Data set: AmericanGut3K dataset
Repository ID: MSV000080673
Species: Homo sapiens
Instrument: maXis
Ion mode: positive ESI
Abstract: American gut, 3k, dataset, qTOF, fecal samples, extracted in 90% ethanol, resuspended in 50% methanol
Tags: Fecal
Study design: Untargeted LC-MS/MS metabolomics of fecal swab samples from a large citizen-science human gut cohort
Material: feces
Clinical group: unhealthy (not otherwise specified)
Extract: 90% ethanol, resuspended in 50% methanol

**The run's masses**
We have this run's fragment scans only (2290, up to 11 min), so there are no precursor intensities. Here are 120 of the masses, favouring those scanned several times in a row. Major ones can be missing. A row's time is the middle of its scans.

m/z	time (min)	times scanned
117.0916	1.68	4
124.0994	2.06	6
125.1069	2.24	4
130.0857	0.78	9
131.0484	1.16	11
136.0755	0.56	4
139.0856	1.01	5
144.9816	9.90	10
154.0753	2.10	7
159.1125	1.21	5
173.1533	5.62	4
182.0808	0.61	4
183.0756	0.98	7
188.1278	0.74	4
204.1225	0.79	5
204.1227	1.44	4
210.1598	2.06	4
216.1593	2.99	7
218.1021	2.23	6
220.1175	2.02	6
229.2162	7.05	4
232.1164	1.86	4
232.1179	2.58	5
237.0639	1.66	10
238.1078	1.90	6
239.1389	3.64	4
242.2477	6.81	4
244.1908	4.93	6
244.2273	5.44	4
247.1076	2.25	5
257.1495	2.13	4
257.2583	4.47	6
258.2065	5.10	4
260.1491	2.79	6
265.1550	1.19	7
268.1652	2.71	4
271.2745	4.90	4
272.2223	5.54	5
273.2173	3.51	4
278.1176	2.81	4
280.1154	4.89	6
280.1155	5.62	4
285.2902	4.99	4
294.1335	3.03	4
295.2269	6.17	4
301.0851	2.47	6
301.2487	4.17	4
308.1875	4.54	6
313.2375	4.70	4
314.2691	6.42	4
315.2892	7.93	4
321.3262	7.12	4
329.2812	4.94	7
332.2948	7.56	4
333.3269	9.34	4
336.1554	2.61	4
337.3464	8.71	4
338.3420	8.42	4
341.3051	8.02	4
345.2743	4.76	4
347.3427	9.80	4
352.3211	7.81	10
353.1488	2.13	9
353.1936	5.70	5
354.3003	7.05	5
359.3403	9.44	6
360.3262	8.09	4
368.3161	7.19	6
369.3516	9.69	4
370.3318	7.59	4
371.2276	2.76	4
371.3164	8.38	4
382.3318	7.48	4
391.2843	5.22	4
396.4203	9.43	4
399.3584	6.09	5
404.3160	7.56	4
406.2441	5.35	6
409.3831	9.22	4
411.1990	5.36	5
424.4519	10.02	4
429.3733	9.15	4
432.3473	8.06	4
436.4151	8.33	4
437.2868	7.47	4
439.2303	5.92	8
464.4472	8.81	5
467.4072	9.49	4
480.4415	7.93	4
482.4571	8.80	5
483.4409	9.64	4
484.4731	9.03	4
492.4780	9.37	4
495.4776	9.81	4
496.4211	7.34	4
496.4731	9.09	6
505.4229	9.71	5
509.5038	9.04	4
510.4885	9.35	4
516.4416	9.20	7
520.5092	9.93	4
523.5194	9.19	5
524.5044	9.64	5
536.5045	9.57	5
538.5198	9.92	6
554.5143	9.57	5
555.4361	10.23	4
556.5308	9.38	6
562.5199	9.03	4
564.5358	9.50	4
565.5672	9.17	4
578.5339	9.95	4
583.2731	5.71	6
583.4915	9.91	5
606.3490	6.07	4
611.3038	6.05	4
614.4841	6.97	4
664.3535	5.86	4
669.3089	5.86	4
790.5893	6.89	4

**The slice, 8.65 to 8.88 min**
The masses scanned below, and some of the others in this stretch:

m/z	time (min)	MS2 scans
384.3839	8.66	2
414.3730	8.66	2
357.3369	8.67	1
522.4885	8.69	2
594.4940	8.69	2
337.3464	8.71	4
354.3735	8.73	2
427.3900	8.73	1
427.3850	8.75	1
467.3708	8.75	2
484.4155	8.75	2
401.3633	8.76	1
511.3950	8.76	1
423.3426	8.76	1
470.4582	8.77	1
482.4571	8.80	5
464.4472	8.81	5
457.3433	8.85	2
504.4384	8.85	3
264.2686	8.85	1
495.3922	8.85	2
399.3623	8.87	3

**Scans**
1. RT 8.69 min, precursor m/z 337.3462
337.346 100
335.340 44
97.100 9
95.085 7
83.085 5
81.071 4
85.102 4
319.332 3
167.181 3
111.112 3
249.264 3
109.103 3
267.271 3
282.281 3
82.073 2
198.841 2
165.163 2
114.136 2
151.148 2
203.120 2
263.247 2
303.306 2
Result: Ion formula probably C23H45O+. A better scan would help confirm this.

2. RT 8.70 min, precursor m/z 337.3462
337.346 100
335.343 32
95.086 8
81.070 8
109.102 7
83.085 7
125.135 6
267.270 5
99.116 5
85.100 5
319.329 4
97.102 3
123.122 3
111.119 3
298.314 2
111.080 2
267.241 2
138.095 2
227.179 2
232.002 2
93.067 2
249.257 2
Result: Ion formula probably C23H45O+. A better scan would help confirm this.

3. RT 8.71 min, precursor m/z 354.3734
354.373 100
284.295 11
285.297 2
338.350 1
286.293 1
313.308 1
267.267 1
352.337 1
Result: Ion formula probably C23H48NO+. A better scan would help confirm this.

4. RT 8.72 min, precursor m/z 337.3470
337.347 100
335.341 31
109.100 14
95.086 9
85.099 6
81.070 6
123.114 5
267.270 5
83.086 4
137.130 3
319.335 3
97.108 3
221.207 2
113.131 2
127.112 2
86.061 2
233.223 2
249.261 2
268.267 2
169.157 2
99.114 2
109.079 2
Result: Ion formula probably C23H45O+. A better scan would help confirm this.

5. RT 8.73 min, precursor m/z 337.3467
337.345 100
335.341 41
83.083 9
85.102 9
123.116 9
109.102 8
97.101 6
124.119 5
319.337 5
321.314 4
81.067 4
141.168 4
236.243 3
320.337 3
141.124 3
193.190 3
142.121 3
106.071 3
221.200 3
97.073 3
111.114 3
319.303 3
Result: The ion is C23H45O+. A better scan would help confirm this.

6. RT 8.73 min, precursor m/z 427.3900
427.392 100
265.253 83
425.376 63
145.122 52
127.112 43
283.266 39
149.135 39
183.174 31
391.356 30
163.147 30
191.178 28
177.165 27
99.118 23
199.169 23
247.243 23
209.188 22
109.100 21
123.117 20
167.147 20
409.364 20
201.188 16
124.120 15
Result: By mass alone: 163.147 C12H19+, 145.122 C8H17O2+, 127.112 C8H15O+, 123.117 C9H15+. No confident formula. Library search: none.

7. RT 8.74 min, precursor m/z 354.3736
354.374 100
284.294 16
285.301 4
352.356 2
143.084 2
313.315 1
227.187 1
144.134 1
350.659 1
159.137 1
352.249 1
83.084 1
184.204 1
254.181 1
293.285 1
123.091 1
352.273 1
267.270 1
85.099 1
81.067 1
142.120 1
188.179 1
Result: C23H48NO+; most likely C23H47NO as [M+H]+. No structure assigned. Estimated probability 0.95.
Assigned peaks: 354.374 = precursor; 284.294 = C18H38NO+ loss of C5H10

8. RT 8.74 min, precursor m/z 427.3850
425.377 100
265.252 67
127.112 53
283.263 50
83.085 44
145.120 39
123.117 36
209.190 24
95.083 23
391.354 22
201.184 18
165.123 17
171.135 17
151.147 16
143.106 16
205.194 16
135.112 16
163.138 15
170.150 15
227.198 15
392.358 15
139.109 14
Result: By mass alone: 165.123 C6H17N2O3+, 143.106 C8H15O2+, 135.112 C5H15N2O2+, 127.112 C8H15O+, 123.117 C9H15+, 83.085 C6H11+. No confident formula. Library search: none.

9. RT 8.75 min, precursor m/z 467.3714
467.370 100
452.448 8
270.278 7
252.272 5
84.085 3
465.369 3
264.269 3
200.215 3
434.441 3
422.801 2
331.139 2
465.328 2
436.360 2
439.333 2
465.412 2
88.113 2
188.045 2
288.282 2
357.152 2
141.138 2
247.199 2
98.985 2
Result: Ion formula probably C26H52NaO5+. Another ion of the same compound would help confirm this.

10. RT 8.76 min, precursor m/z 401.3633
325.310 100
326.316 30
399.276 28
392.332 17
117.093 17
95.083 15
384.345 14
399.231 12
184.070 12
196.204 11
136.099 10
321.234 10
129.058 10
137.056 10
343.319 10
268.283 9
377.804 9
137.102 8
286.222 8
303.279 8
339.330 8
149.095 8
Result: Ion formula probably C24H49O4+.

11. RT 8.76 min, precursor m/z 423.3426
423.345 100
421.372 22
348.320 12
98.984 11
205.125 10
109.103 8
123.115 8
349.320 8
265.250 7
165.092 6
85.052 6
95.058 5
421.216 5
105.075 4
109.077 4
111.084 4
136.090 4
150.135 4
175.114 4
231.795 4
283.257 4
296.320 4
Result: Ion formula probably C24H48NaO4+. Another ion of the same compound would help confirm this.

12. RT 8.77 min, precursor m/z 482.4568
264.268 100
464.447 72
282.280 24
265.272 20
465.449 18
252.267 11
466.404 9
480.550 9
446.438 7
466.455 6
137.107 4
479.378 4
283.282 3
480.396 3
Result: Fragments are those of a ceramide. Mass fits Cer 18:1;O2/12:0, C30H59NO3, as [M+H]+.
Assigned peaks: 464.447 = C30H58NO2+ loss of H2O; 264.268 = C18H34N+; 252.267 = C17H34N+

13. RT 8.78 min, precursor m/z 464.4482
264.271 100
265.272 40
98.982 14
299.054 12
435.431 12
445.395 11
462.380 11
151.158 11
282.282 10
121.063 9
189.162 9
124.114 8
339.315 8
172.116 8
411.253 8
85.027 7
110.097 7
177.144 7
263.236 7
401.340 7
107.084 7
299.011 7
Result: Appears at about the same time as scan 12, and the two masses fit one molecule, C30H59NO3, as [M+H]+ there and [M+H-H2O]+ here. That would make the ion C30H58NO2+.

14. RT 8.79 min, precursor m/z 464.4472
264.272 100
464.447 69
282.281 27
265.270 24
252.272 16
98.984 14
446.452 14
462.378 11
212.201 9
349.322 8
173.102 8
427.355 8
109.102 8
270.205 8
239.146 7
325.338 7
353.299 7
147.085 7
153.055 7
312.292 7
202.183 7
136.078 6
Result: Appears at about the same time as scan 12, and together they fit one molecule, C30H59NO3, as [M+H]+ there and [M+H-H2O]+ here. So this ion is probably C30H58NO2+.

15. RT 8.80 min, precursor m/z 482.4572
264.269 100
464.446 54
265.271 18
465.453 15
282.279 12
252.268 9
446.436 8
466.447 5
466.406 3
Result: [M+H]+ of Cer 18:1;O2/12:0, C30H59NO3 (rule-based lipid annotation).
Assigned peaks: 464.446 = C30H58NO2+ loss of H2O; 446.436 = C30H56NO+ loss of 2 H2O; 282.279 = C18H36NO+; 252.268 = C17H34N+

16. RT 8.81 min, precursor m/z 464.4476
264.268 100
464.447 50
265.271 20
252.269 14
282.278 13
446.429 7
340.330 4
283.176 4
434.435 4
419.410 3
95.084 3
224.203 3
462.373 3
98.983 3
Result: Comes out with scan 12, and together they fit one molecule, C30H59NO3, as [M+H]+ there and [M+H-H2O]+ here. That would make the ion C30H58NO2+.
Assigned peaks: 464.447 = precursor; 282.278 = C18H36NO+; 264.268 = C18H34N+

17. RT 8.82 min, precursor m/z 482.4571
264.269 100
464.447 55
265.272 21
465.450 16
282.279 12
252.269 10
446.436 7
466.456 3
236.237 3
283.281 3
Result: Cer 18:1;O2/12:0, C30H59NO3, [M+H]+; ceramide by its class-specific fragments.
Assigned peaks: 282.279 = C18H36NO+

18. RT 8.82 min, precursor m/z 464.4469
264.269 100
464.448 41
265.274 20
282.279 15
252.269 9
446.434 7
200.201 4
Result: Appears at about the same time as scan 12, and the two masses fit one molecule, C30H59NO3, as [M+H]+ there and [M+H-H2O]+ here. That would make the ion C30H58NO2+.
Assigned peaks: 464.448 = precursor; 446.434 = C30H56NO+ loss of H2O; 282.279 = C18H36NO+; 264.269 = C18H34N+; 252.269 = C17H34N+

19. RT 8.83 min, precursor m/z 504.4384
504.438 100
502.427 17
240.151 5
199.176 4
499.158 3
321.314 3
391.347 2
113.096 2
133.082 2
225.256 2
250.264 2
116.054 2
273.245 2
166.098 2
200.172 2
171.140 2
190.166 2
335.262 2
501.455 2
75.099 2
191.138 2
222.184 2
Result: Appears at about the same time as scan 12, and the two masses fit one molecule, C30H59NO3, as [M+H]+ there and [M+Na]+ here. So this ion is probably C30H59NNaO3+.

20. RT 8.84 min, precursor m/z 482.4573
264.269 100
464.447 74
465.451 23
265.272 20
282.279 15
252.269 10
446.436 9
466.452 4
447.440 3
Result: ceramide; Cer 18:1;O2/12:0; C30H59NO3; [M+H]+.
Assigned peaks: 446.436 = C30H56NO+ loss of 2 H2O; 282.279 = C18H36NO+

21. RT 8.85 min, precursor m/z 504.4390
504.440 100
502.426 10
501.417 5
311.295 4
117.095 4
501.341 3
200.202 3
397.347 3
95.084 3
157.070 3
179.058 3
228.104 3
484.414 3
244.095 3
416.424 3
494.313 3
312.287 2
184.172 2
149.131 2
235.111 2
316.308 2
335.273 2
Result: Comes out with scan 12, and together they fit one molecule, C30H59NO3, as [M+H]+ there and [M+Na]+ here. From this scan alone: Ranked ion formulas (unconfirmed): C32H58NO3+ 0.12. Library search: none.

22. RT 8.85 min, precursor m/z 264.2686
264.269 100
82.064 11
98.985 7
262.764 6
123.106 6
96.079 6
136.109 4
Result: Ion formula probably C18H34N+. Possibly formed in the source.

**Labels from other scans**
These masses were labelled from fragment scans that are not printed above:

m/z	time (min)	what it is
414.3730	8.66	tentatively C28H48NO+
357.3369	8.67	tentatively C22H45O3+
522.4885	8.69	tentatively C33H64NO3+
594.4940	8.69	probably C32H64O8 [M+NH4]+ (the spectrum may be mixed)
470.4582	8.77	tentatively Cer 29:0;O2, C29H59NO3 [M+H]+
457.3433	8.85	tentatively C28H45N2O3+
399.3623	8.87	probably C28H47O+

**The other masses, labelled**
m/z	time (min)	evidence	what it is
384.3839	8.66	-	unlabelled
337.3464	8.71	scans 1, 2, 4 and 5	tentatively C23H45O+
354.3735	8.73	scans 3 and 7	probably C23H47NO [M+H]+
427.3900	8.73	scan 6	unlabelled
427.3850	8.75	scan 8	unlabelled
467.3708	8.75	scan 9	tentatively C26H52NaO5+
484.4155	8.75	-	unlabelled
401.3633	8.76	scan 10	tentatively C24H49O4+
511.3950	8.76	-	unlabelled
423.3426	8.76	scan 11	tentatively C24H48NaO4+
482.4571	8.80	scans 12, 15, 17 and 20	Cer 18:1;O2/12:0, C30H59NO3 [M+H]+
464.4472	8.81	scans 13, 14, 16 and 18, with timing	probably [M+H-H2O]+ of the molecule that gives 482.4571 (Cer 18:1;O2/12:0)
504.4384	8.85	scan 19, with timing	probably [M+Na]+ of the molecule that gives 482.4571 (Cer 18:1;O2/12:0)
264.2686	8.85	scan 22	tentatively C18H34N+
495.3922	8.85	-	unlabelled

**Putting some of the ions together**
- At 8.80 min, 3 masses probably come from one molecule, Cer 18:1;O2/12:0 (C30H59NO3): 482.4571 [M+H]+, 504.4384 [M+Na]+ and 464.4472 [M+H-H2O]+.